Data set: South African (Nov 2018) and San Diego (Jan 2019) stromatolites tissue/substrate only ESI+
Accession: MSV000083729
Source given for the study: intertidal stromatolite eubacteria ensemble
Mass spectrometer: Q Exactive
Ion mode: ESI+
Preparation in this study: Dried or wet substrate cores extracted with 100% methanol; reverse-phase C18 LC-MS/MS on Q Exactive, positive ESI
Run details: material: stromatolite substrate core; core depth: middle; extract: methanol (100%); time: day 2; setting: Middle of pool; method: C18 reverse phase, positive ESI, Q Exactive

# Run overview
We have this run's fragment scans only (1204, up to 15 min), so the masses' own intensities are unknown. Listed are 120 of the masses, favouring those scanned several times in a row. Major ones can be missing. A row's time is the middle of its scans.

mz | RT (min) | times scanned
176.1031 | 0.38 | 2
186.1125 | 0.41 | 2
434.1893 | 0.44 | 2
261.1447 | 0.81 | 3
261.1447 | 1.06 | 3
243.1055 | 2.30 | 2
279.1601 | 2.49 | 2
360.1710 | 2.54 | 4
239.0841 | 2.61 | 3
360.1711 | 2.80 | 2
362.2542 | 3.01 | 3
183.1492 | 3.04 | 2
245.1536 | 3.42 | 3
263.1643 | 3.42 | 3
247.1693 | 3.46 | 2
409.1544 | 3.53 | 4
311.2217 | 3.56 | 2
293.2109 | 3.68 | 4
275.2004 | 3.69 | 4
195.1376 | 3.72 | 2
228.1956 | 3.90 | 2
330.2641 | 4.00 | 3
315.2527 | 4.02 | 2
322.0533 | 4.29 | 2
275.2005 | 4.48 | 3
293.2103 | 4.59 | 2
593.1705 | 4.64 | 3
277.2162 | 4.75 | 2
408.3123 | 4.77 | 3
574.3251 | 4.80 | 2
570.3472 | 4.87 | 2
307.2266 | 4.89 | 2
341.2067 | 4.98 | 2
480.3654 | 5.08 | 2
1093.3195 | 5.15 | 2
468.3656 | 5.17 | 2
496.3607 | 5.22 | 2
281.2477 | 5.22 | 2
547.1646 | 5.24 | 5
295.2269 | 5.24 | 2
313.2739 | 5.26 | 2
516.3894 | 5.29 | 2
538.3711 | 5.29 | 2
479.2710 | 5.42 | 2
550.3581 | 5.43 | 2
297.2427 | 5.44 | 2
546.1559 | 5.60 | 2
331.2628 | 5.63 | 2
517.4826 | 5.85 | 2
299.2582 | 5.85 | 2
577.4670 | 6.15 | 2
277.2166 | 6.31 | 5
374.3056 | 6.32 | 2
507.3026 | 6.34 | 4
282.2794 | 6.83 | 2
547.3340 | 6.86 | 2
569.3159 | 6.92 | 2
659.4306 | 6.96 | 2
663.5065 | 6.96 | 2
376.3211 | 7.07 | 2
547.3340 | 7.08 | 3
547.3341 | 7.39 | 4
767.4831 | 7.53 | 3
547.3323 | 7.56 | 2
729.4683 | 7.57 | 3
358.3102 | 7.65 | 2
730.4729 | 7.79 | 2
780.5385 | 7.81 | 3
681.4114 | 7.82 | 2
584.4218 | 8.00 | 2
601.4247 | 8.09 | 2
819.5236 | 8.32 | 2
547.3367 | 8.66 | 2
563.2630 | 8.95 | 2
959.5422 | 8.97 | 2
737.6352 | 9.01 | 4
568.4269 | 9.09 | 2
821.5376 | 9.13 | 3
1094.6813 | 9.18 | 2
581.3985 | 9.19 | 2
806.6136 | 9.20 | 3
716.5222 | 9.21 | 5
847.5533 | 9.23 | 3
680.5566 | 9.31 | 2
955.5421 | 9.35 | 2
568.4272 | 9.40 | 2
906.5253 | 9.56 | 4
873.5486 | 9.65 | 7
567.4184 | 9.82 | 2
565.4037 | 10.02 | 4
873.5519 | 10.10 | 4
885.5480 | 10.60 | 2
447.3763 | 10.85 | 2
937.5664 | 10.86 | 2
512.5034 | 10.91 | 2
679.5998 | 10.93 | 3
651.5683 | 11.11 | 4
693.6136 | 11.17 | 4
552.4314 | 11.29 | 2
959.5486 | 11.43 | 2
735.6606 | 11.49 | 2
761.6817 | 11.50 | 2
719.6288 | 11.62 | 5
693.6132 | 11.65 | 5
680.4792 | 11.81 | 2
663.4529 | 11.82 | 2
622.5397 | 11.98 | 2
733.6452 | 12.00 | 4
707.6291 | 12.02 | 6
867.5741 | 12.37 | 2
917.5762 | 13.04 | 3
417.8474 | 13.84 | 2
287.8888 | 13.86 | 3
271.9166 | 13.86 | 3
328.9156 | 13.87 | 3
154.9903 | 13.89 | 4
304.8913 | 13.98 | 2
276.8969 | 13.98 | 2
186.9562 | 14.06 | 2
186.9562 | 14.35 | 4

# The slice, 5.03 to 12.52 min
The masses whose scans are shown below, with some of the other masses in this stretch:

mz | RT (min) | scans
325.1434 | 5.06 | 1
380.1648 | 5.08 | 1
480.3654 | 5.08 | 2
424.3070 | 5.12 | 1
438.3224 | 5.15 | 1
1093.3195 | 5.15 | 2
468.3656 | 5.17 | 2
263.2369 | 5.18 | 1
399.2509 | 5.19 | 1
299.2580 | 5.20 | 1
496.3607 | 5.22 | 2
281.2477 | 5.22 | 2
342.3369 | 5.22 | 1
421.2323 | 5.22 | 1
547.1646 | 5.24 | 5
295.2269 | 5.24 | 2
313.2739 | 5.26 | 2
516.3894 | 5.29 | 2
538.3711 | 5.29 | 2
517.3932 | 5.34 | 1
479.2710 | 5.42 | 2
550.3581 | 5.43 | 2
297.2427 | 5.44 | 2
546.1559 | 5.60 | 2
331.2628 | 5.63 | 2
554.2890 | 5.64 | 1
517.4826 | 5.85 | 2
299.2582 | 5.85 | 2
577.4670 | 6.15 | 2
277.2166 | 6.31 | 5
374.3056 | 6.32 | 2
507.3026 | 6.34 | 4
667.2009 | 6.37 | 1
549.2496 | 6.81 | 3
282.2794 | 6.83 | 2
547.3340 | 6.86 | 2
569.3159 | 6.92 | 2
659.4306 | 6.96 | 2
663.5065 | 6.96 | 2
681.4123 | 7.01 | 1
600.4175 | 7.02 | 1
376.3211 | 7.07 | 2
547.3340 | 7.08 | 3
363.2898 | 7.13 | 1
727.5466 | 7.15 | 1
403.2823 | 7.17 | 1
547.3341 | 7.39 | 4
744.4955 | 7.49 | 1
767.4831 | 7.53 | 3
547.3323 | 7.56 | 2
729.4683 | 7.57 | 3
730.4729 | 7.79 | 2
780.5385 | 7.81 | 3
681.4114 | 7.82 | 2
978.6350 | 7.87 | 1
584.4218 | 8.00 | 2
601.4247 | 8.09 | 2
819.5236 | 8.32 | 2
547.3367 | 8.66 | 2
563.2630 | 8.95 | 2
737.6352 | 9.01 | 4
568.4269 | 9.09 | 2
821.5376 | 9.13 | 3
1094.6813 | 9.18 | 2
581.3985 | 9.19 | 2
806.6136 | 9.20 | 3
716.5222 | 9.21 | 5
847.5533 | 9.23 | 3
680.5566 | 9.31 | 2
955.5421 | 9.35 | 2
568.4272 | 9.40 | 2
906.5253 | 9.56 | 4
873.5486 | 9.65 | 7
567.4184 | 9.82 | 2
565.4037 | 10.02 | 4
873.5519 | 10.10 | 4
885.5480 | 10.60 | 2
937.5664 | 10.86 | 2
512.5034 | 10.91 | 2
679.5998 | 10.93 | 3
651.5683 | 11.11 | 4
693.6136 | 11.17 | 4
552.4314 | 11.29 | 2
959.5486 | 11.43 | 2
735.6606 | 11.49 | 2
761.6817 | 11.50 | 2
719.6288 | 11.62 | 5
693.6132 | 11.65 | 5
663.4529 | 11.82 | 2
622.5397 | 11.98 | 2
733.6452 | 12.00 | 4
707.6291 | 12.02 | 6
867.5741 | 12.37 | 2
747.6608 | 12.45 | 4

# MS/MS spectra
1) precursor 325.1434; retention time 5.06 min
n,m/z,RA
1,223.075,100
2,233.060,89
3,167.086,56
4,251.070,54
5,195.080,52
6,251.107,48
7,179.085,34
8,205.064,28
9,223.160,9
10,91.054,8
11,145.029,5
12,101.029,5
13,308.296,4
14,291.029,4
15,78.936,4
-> Ion formula C20H21O4+; adduct and structure open.
Peak assignments:
  91.054 = C7H7+
  145.029 = C9H5O2+
  167.086 = C13H11+
  179.085 = C14H11+
  195.080 = C14H11O+
  205.064 = C15H9O+
  223.075 = C15H11O2+
  251.070 = C16H11O3+ (C4H10O lost)
  251.107 = C17H15O2+ (C3H6O2 lost)

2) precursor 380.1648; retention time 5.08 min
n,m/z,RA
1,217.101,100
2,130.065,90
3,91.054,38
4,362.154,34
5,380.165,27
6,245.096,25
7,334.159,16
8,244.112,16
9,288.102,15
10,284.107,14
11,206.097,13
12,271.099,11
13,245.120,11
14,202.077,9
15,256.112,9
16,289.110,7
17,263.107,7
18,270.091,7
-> C26H22NO2+; most likely C26H21NO2 as [M+H]+. No structure assigned.
Peak assignments:
  91.054 = C7H7+
  130.065 = C9H8N+
  206.097 = C15H12N+
  217.101 = C17H13+
  244.112 = C18H14N+
  245.096 = C18H13O+
  245.120 = C18H15N+•
  256.112 = C19H14N+
  263.107 = C18H15O2+
  270.091 = C19H12NO+
  271.099 = C19H13NO+•
  284.107 = C20H14NO+ (C6H8O lost)
  288.102 = C19H14NO2+ (C7H8 lost)
  334.159 = C25H20N+ (CH2O2 lost)
  362.154 = C26H20NO+ (H2O lost)
  380.165 = C26H22NO2+ (precursor)

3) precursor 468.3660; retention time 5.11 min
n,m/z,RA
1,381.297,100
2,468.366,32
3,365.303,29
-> Tentative composition C25H51NNaO5+. This scan alone may not settle the call.
Peak assignments:
  365.303 = C21H42NaO3+
  381.297 = C21H42NaO4+ (C4H9NO lost)
  468.366 = C25H51NNaO5+ (precursor)

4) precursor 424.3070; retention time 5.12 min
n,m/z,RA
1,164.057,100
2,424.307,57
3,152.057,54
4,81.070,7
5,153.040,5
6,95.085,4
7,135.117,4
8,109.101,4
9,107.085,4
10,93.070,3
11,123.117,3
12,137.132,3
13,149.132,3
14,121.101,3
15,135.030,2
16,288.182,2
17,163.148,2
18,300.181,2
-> Tentative composition C25H38N5O+.
Chance of each structure for C25H37N5O [M+H]+:
  C=C1CCCC2C1(C)CCC(C)C2(C)CCC1(C)CCn2cnc3ncnc(c32)N1O, p=0.17
  C=C1CCC2C(C)(C)CCCC2(C)C1CCC(C)=CCn1c(=O)[nH]c2ncnc(N)c21 (in silico), p=0.06
  something else, p=0.77
Peak assignments:
  81.070 = C6H9+
  95.085 = C7H11+
  152.057 = C5H6N5O+
  164.057 = C6H6N5O+
  424.307 = C25H38N5O+ (precursor)

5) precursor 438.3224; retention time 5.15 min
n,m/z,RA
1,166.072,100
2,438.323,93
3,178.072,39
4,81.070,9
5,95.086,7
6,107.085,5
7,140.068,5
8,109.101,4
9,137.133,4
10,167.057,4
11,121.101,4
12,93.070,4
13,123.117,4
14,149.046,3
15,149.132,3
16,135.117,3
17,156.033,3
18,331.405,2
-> C26H40N5O+; most likely C26H39N5O as [M+H]+. No structure assigned. Class: Prenol lipids.
Chance of each structure for C26H39N5O [M+H]+:
  C=C1CCC2C(C)(C)CCCC2(C)C1CCC(C)=CCn1c(=O)n(C)c2ncnc(N)c21, p=0.14
  CC(=CCn1c(=O)n(C)c2ncnc(N)c21)CCC1(C)C(C)CCC2(C)C(C)=CCCC21, p=0.09
  C=C1CCC2C(C)(C)CCCC2(C)C1CCC(C)=CCn1c[n+](C)c2ncnc(N[O-])c21, p=0.04
  something else, p=0.73
Peak assignments:
  81.070 = C6H9+
  95.086 = C7H11+
  107.085 = C8H11+
  109.101 = C8H13+
  137.133 = C10H17+
  166.072 = C6H8N5O+
  178.072 = C7H8N5O+
  438.323 = C26H40N5O+ (precursor)

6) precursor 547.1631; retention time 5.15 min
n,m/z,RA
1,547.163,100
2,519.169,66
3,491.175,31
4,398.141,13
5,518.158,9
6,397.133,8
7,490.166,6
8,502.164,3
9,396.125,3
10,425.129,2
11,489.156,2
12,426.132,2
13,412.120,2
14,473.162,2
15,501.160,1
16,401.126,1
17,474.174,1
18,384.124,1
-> Neutral losses: CO to 519.169. Formula candidates: C21H32NaO15+, score 0.34.

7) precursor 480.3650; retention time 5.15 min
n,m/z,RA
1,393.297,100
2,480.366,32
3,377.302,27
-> Tentative composition C26H51NNaO5+. This scan alone may not settle the call.
Peak assignments:
  377.302 = C22H42NaO3+
  393.297 = C22H42NaO4+ (C4H9NO lost)
  480.366 = C26H51NNaO5+ (precursor)

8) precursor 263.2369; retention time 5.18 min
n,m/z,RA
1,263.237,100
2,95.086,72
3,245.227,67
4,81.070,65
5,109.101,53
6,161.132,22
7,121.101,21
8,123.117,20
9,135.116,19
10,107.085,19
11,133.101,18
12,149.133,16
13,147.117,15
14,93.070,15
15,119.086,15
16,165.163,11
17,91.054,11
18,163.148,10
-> Ion formula C18H31O+; adduct and structure open. Class: Fatty Acyls.
Peak assignments:
  81.070 = C6H9+
  91.054 = C7H7+
  93.070 = C7H9+
  95.086 = C7H11+
  107.085 = C8H11+
  109.101 = C8H13+
  119.086 = C9H11+
  121.101 = C9H13+
  123.117 = C9H15+
  133.101 = C10H13+
  135.116 = C10H15+
  147.117 = C11H15+
  149.133 = C11H17+
  161.132 = C12H17+
  163.148 = C12H19+
  165.163 = C12H21+ (C6H10O lost)
  245.227 = C18H29+ (H2O lost)
  263.237 = C18H31O+ (precursor)

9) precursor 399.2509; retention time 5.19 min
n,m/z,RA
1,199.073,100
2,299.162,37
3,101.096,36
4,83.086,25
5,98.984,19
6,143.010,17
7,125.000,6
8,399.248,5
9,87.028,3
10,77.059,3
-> Tri(butoxyethyl)phosphate, C18H39O7P, [M+H]+, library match (level 2). SMILES CCCCOCCOP(=O)(OCCOCCCC)OCCOCCCC. (Organic acids and derivatives / Organic phosphoric acids and derivatives).
Peak assignments:
  83.086 = C6H11+
  98.984 = H4O4P+
  101.096 = C6H13O+
  125.000 = C2H6O4P+
  143.010 = C2H8O5P+
  199.073 = C6H16O5P+
  299.162 = C12H28O6P+
  399.248 = C18H40O7P+ (precursor)

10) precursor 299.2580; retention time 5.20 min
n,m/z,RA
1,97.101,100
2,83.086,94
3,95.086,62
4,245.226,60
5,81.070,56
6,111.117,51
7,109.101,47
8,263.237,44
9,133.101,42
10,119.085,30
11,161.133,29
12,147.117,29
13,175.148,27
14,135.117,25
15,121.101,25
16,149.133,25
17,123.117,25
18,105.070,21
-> C18H35O3+; most likely C18H34O3 as [M+H]+. No structure assigned.
Chance of each structure for C18H34O3 [M+H]+:
  FA 18:1+1O, CCCCCCCCC1OC1CCCCCCCC(=O)O, p=0.15
  10-Oxooctadecanoic acid, CCCCCCCCC(=O)CCCCCCCCC(=O)O, p=0.05
  12-Oxooctadecanoic acid, CCCCCCC(=O)CCCCCCCCCCC(=O)O, p=0.04
  something else, p=0.76
Peak assignments:
  81.070 = C6H9+
  83.086 = C6H11+
  95.086 = C7H11+
  97.101 = C7H13+
  105.070 = C8H9+
  109.101 = C8H13+
  111.117 = C8H15+
  119.085 = C9H11+
  121.101 = C9H13+
  123.117 = C9H15+
  133.101 = C10H13+
  135.117 = C10H15+
  147.117 = C11H15+
  149.133 = C11H17+
  161.133 = C12H17+
  245.226 = C18H29+ (3 H2O lost)
  263.237 = C18H31O+ (2 H2O lost)

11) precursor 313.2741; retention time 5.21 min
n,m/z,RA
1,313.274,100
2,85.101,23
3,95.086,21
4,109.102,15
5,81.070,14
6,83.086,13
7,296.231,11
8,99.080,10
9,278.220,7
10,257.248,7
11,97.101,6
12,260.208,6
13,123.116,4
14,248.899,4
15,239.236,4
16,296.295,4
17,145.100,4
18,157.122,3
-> Tentatively the lipid MG 16:0 (C19H38O4, [M+H-H2O]+).
Peak assignments:
  81.070 = C6H9+
  83.086 = C6H11+
  85.101 = C6H13+
  95.086 = C7H11+
  97.101 = C7H13+
  99.080 = C6H11O+
  109.102 = C8H13+
  123.116 = C9H15+
  145.100 = C11H13+
  157.122 = C9H17O2+
  239.236 = C16H31O+ (C3H6O2 lost)
  257.248 = C16H33O2+ (C3H4O lost)
  313.274 = C19H37O3+ (precursor)

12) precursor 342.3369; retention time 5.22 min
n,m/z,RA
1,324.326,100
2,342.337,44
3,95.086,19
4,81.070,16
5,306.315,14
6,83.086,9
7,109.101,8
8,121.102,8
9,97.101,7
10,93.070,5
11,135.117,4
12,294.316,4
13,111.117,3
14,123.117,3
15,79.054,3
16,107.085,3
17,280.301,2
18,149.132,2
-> C21H44NO2+; most likely C21H43NO2 as [M+H]+. No structure assigned.
Peak assignments:
  81.070 = C6H9+
  83.086 = C6H11+
  93.070 = C7H9+
  95.086 = C7H11+
  97.101 = C7H13+
  109.101 = C8H13+
  121.102 = C9H13+
  135.117 = C10H15+
  306.315 = C21H40N+ (2 H2O lost)
  324.326 = C21H42NO+ (H2O lost)
  342.337 = C21H44NO2+ (precursor)

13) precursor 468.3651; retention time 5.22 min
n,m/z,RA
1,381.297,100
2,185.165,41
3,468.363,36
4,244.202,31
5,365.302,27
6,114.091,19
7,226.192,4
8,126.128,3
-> Tentative composition C25H51NNaO5+. This scan alone may not settle the call.
Peak assignments:
  114.091 = C6H12NO+
  365.302 = C21H42NaO3+
  381.297 = C21H42NaO4+ (C4H9NO lost)
  468.363 = C25H51NNaO5+ (precursor)

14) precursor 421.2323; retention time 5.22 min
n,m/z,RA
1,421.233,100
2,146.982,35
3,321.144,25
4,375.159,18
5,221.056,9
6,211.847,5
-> Comes out with scan 9, and together they fit one molecule, C18H39O7P, as [M+H]+ there and [M+Na]+ here. Tentatively Tri(butoxyethyl)phosphate, CCCCOCCOP(=O)(OCCOCCCC)OCCOCCCC (C18H39O7P, [M+Na]+). Class: Organic phosphoric acids and derivatives.
Chance of each structure for C18H39O7P [M+Na]+:
  Tri(butoxyethyl)phosphate, CCCCOCCOP(=O)(OCCOCCCC)OCCOCCCC, p=0.68
  something else, p=0.32
Peak assignments:
  146.982 = C2H5NaO4P+
  221.056 = C6H15NaO5P+
  321.144 = C12H27NaO6P+
  421.233 = C18H39NaO7P+ (precursor)

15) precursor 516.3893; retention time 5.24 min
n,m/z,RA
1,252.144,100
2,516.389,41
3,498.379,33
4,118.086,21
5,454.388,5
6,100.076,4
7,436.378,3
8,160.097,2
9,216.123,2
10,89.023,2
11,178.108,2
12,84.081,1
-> [M+H]+ of C28H53NO7; a weak lead is LDGCC 18:1, CCCCCCCCC=CCCCCCCCC(=O)OCC(O)COC(OCC[N+](C)(C)C)C(=O)[O-] or something close to it.
Chance of each structure for C28H53NO7 [M+H]+:
  LDGCC 18:1, CCCCCCCCC=CCCCCCCCC(=O)OCC(O)COC(OCC[N+](C)(C)C)C(=O)[O-], p=0.28
  something else, p=0.72
Peak assignments:
  118.086 = C5H12NO2+
  252.144 = C10H22NO6+
  454.388 = C27H52NO4+ (CH2O3 lost)
  498.379 = C28H52NO6+ (H2O lost)
  516.389 = C28H54NO7+ (precursor)

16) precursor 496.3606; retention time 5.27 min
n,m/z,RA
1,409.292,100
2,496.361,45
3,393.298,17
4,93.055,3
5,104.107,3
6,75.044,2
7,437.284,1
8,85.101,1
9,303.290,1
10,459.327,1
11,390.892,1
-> Tentative composition C26H51NNaO6+. This scan alone may not settle the call.
Peak assignments:
  393.298 = C22H42NaO4+
  409.292 = C22H42NaO5+ (C4H9NO lost)
  496.361 = C26H51NNaO6+ (precursor)

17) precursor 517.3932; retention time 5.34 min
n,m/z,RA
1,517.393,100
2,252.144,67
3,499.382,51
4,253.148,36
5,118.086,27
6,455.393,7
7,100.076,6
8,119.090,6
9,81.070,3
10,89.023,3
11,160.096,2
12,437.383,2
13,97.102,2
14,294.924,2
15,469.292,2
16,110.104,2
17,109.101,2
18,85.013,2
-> Tentative composition C28H54NO7+. What was isolated is the M+1 isotope of that ion.

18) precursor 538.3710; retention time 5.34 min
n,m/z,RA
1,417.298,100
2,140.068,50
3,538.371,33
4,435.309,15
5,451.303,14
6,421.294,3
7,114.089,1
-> Comes out with scan 15, and together they fit one molecule, C28H53NO7, as [M+H]+ there and [M+Na]+ here. The ion is then C28H53NNaO7+.
Peak assignments:
  140.068 = C5H11NNaO2+
  417.298 = C24H42NaO4+
  451.303 = C24H44NaO6+ (C4H9NO lost)
  538.371 = C28H53NNaO7+ (precursor)

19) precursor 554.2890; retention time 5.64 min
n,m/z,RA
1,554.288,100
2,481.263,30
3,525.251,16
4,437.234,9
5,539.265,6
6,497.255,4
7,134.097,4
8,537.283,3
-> Low-mass fragments fit 134.097 C9H12N+. Formula candidates: C35H40NO5+, score 0.33; C27H44N3O7S+, score 0.10.

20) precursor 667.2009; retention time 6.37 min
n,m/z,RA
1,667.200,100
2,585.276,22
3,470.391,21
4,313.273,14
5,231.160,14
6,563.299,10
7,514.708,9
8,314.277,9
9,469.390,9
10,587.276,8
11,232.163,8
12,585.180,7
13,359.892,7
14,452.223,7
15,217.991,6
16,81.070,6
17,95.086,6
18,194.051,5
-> Low-mass fragments fit 95.086 C7H11+, 81.070 C6H9+.

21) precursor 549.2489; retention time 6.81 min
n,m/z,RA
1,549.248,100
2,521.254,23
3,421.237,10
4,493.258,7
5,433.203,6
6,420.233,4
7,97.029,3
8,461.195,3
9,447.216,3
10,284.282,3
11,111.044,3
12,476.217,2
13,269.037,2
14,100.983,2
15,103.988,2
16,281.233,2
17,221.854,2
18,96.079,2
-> Neutral losses: CO to 521.254. Low-mass fragments fit 111.044 C6H7O2+, 97.029 C5H5O2+.

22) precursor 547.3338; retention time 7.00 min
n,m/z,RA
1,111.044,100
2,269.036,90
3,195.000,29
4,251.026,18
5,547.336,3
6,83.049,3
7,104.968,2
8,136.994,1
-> Low-mass fragments fit 111.044 C6H7O2+. Formula candidates: C35H48O3P+, score 0.82; C36H48ClO2+, score 0.17. The first would be C35H47O3P as [M+H]+.

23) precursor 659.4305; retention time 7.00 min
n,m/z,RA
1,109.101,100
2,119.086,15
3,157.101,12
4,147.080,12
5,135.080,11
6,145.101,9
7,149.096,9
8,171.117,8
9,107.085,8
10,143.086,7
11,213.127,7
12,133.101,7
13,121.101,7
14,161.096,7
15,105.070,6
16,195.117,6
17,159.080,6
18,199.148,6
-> [M+H]+, C42H58O6, CC(=O)OC1CC(C)(C)C(=C=CC(C)=CC=CC(C)=CC=CC=C(C)C=CC=C(C)C(=O)CC23OC2(C)CC(O)CC3(C)C)C(C)(O)C1, Fucoxanthin [level 2]. Compound class: Lipids and lipid-like molecules / Prenol lipids.
Peak assignments:
  105.070 = C8H9+
  107.085 = C8H11+
  109.101 = C8H13+
  119.086 = C9H11+
  121.101 = C9H13+
  133.101 = C10H13+
  135.080 = C9H11O+
  143.086 = C11H11+
  145.101 = C11H13+
  147.080 = C10H11O+
  149.096 = C10H13O+
  157.101 = C12H13+
  159.080 = C11H11O+
  161.096 = C11H13O+
  171.117 = C13H15+
  195.117 = C15H15+
  199.148 = C15H19+
  213.127 = C15H17O+

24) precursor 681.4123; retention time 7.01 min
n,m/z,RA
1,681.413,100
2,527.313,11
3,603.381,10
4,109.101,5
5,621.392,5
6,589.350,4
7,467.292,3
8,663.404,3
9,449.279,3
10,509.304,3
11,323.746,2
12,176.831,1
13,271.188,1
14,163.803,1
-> Appears at about the same time as scan 23, and together they fit one molecule, C42H58O6, as [M+H]+ there and [M+Na]+ here. Tentatively Fucoxanthin, CC(=O)OC1CC(C)(C)C(=C=CC(C)=CC=CC(C)=CC=CC=C(C)C=CC=C(C)C(=O)CC23OC2(C)CC(O)CC3(C)C)C(C)(O)C1 (C42H58O6, [M+Na]+). Class: Prenol lipids.
Chance of each structure for C42H58O6 [M+Na]+:
  Fucoxanthin, CC(=O)OC1CC(C)(C)C(=C=CC(C)=CC=CC(C)=CC=CC=C(C)C=CC=C(C)C(=O)CC23OC2(C)CC(O)CC3(C)C)C(C)(O)C1, p=0.67
  something else, p=0.33
Peak assignments:
  109.101 = C8H13+
  271.188 = C13H28NaO4+
  467.292 = C31H40NaO2+
  621.392 = C40H54NaO4+ (C2H4O2 lost)
  663.404 = C42H56NaO5+ (H2O lost)
  681.413 = C42H58NaO6+ (precursor)

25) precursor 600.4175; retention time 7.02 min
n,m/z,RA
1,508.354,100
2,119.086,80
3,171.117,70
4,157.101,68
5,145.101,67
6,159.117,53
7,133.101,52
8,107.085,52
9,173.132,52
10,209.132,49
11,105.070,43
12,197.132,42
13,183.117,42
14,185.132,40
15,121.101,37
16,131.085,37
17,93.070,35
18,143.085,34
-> Low-mass fragments fit 173.132 C13H17+, 171.117 C13H15+, 159.117 C12H15+, 157.101 C12H13+, 145.101 C11H13+, 143.085 C11H11+, 133.101 C10H13+, 131.085 C10H11+, 121.101 C9H13+, 119.086 C9H11+, 107.085 C8H11+, 105.070 C8H9+, 93.070 C7H9+. Formula candidates: C36H59NO4P+, score 0.24.

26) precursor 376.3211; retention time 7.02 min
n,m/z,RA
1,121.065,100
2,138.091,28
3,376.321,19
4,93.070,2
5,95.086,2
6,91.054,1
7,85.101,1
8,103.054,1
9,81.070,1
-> Likely N-[2-(4-hydroxyphenyl)ethyl]hexadecanamide, CCCCCCCCCCCCCCCC(=O)NCCc1ccc(O)cc1 or a close isomer (C24H41NO2, [M+H]+). Class: Phenols.
Chance of each structure for C24H41NO2 [M+H]+:
  N-[2-(4-hydroxyphenyl)ethyl]hexadecanamide, CCCCCCCCCCCCCCCC(=O)NCCc1ccc(O)cc1, p=0.49
  something else, p=0.51
Peak assignments:
  121.065 = C8H9O+
  138.091 = C8H12NO+
  376.321 = C24H42NO2+ (precursor)

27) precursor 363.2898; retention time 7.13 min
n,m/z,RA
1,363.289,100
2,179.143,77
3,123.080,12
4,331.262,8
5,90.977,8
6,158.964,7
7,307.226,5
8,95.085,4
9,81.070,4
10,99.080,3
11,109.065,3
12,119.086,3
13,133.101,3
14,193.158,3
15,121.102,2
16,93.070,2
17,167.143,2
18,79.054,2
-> [M+H]+ of C23H38O3; a weak lead is methyl 11-(3,4-dimethyl-5-pentylfuran-2-yl)undec-10-enoate, CCCCCc1oc(C=CCCCCCCCCC(=O)OC)c(C)c1C or something close to it. Class: Fatty Acyls.
Peak assignments:
  81.070 = C6H9+
  95.085 = C7H11+
  99.080 = C6H11O+
  109.065 = C7H9O+
  123.080 = C8H11O+
  179.143 = C12H19O+
  307.226 = C19H31O3+ (C4H8 lost)
  331.262 = C22H35O2+ (CH4O lost)
  363.289 = C23H39O3+ (precursor)

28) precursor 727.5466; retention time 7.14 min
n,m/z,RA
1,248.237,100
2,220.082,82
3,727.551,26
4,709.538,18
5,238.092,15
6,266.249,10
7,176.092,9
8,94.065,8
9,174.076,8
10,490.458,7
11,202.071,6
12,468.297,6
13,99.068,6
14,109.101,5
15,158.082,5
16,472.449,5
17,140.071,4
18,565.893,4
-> Neutral losses: H2O to 709.538. Low-mass fragments fit 94.065 C6H8N+.

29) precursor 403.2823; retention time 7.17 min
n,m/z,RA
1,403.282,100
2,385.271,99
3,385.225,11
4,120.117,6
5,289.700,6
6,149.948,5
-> Tentative composition C23H40NaO4+.
Peak assignments:
  385.271 = C23H38NaO3+ (H2O lost)
  403.282 = C23H40NaO4+ (precursor)

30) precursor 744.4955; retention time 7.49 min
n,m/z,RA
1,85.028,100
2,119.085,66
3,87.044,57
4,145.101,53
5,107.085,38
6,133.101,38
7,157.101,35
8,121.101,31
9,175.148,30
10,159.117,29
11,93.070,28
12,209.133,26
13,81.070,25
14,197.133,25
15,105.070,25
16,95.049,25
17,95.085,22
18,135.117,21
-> Low-mass fragments fit 159.117 C12H15+, 157.101 C12H13+, 145.101 C11H13+, 135.117 C10H15+, 133.101 C10H13+, 121.101 C9H13+, 119.085 C9H11+, 107.085 C8H11+, 105.070 C8H9+, 95.085 C7H11+, 95.049 C6H7O+, 93.070 C7H9+, 87.044 C4H7O2+, 85.028 C4H5O2+, 81.070 C6H9+. Formula candidates: C43H71NO7P+, score 0.43.

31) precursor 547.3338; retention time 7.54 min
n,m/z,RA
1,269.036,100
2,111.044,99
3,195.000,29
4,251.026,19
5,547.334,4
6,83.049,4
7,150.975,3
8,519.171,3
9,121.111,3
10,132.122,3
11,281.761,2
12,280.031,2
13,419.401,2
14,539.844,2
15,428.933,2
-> Low-mass fragments fit 111.044 C6H7O2+. Formula candidates: C35H48O3P+, score 0.34.

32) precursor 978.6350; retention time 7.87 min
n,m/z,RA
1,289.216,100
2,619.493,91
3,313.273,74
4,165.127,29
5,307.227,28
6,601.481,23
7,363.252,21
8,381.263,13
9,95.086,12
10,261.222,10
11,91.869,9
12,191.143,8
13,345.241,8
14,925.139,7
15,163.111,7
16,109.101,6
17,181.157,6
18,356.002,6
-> Low-mass fragments fit 109.101 C8H13+, 95.086 C7H11+.

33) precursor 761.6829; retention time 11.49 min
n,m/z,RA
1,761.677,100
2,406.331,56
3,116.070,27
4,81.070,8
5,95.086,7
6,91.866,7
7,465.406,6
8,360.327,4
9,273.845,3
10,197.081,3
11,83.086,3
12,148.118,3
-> Low-mass fragments fit 116.070 C5H10NO2+, 95.086 C7H11+, 83.086 C6H11+, 81.070 C6H9+.

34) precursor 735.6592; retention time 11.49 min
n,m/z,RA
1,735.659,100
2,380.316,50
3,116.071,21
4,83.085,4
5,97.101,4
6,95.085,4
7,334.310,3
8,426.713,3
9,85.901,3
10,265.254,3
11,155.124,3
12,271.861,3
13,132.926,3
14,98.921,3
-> Low-mass fragments fit 116.071 C5H10NO2+, 97.101 C7H13+, 95.085 C7H11+, 83.085 C6H11+. Formula candidates: C45H87N2O5+, score 0.11.

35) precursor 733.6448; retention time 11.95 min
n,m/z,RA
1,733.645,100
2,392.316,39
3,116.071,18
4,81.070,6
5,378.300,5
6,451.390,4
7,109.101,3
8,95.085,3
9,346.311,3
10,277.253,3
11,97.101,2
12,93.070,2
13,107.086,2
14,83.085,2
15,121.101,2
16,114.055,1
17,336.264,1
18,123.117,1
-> Tentative composition C45H85N2O5+.
Peak assignments:
  81.070 = C6H9+
  83.085 = C6H11+
  93.070 = C7H9+
  95.085 = C7H11+
  97.101 = C7H13+
  107.086 = C8H11+
  109.101 = C8H13+
  116.071 = C5H10NO2+
  121.101 = C9H13+
  277.253 = C19H33O+
  346.311 = C23H40NO+
  378.300 = C23H40NO3+
  392.316 = C24H42NO3+
  451.390 = C27H51N2O3+
  733.645 = C45H85N2O5+ (precursor)

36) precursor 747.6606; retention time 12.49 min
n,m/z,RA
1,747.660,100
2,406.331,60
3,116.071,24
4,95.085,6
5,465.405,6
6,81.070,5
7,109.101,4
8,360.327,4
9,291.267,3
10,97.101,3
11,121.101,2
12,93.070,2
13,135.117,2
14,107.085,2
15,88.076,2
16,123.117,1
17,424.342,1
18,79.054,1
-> Low-mass fragments fit 116.071 C5H10NO2+, 109.101 C8H13+, 95.085 C7H11+, 81.070 C6H9+. Formula candidates: C46H87N2O5+, score 0.41.

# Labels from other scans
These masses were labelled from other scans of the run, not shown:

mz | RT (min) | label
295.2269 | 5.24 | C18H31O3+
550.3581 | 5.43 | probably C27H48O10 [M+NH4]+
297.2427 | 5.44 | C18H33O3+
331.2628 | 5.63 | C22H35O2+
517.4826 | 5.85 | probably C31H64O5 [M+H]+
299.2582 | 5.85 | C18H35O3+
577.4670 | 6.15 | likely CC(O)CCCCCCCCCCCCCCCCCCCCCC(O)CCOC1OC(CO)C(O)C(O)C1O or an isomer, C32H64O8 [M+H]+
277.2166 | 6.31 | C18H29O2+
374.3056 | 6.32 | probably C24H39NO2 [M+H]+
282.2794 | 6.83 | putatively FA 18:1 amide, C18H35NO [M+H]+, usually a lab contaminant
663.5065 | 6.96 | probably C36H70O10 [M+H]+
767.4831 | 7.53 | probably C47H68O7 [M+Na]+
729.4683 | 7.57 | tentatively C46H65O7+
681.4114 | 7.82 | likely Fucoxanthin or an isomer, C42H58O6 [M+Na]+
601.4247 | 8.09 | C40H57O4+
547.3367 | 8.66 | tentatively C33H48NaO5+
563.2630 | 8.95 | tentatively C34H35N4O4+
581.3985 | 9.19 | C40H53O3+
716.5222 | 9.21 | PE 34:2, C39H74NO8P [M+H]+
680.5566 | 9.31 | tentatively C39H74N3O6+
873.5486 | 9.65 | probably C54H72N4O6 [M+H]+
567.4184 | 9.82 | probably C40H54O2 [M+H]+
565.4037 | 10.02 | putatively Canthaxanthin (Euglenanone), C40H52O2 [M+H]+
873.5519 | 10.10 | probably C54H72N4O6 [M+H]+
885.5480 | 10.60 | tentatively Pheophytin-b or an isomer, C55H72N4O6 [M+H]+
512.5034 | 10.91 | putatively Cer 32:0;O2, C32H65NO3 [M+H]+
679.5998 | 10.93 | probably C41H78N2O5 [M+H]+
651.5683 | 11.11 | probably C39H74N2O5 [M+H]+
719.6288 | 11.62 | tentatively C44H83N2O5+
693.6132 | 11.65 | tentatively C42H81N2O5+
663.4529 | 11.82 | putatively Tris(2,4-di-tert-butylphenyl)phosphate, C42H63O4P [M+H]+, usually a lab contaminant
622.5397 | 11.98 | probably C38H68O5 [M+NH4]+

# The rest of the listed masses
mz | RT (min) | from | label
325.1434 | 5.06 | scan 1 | C20H21O4+
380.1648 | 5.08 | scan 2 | probably C26H21NO2 [M+H]+
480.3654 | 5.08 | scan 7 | tentatively C26H51NNaO5+
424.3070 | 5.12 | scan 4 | tentatively C25H38N5O+
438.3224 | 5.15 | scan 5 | probably C26H39N5O [M+H]+
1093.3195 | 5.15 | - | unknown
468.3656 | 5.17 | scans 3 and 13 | tentatively C25H51NNaO5+
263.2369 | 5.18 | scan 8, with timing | probably [M+H-2H2O]+ of the molecule that gives 299.2580 (C18H34O3)
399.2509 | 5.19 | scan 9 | putatively Tri(butoxyethyl)phosphate, C18H39O7P [M+H]+, usually a lab contaminant
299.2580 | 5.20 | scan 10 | probably C18H34O3 [M+H]+
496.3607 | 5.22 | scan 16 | tentatively C26H51NNaO6+
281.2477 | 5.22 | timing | probably [M+H-H2O]+ of the molecule that gives 299.2580 (C18H34O3)
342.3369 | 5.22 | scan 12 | probably C21H43NO2 [M+H]+
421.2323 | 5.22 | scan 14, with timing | probably [M+Na]+ of the molecule that gives 399.2509 (putatively Tri(butoxyethyl)phosphate), usually a lab contaminant
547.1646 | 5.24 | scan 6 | unknown
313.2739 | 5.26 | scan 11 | tentatively MG 16:0, C19H38O4 [M+H-H2O]+
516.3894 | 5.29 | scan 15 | tentatively LDGCC 18:1 or an isomer, C28H53NO7 [M+H]+
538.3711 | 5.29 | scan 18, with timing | probably [M+Na]+ of the molecule that gives 516.3894 (tentatively LDGCC 18:1 or an isomer)
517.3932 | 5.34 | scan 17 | perhaps an isotope peak of C28H54NO7+
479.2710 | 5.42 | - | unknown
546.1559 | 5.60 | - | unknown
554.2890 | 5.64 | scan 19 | unknown
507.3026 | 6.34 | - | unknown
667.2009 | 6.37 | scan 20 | unknown
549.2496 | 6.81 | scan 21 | unknown
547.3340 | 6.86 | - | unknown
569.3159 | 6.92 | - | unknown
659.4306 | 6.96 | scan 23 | putatively Fucoxanthin, C42H58O6 [M+H]+
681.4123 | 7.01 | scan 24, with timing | probably [M+Na]+ of the molecule that gives 659.4306 (putatively Fucoxanthin)
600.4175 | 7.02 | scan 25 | unknown
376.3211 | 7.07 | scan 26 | likely N-[2-(4-hydroxyphenyl)ethyl]hexadecanamide or an isomer, C24H41NO2 [M+H]+
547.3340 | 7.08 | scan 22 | unknown
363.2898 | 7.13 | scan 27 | tentatively methyl 11-(3,4-dimethyl-5-pentylfuran-2-yl)undec-10-enoate or an isomer, C23H38O3 [M+H]+
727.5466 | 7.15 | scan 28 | unknown
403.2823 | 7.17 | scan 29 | tentatively C23H40NaO4+
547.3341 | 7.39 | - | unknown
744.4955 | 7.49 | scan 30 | unknown
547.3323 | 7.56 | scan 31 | unknown
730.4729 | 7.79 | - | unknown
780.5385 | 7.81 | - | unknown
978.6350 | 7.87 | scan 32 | unknown
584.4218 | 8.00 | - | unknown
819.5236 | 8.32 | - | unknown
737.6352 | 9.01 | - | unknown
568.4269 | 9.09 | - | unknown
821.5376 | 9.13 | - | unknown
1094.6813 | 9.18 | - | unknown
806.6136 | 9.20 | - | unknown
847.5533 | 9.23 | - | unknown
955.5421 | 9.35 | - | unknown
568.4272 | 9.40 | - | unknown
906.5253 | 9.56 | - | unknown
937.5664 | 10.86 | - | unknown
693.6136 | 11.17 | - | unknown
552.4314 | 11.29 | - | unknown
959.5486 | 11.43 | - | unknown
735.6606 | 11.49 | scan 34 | unknown
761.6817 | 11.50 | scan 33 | unknown
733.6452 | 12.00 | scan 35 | tentatively C45H85N2O5+
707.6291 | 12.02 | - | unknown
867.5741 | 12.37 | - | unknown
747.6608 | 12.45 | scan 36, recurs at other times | unknown (perhaps background, or a peak's tail)

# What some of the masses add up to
- At 5.19 min, 2 masses probably come from one molecule, putatively Tri(butoxyethyl)phosphate (C18H39O7P), usually a lab contaminant: 399.2509 [M+H]+ and 421.2323 [M+Na]+.
- At 5.20 min, 3 masses probably come from one molecule, C18H34O3: 299.2580 [M+H]+, 281.2477 [M+H-H2O]+ and 263.2369 [M+H-2H2O]+.
- At 5.29 min, 2 masses probably come from one molecule, tentatively LDGCC 18:1 or an isomer (C28H53NO7): 516.3894 [M+H]+ and 538.3711 [M+Na]+.
- At 6.96 min, 2 masses probably come from one molecule, putatively Fucoxanthin (C42H58O6): 659.4306 [M+H]+ and 681.4123 [M+Na]+.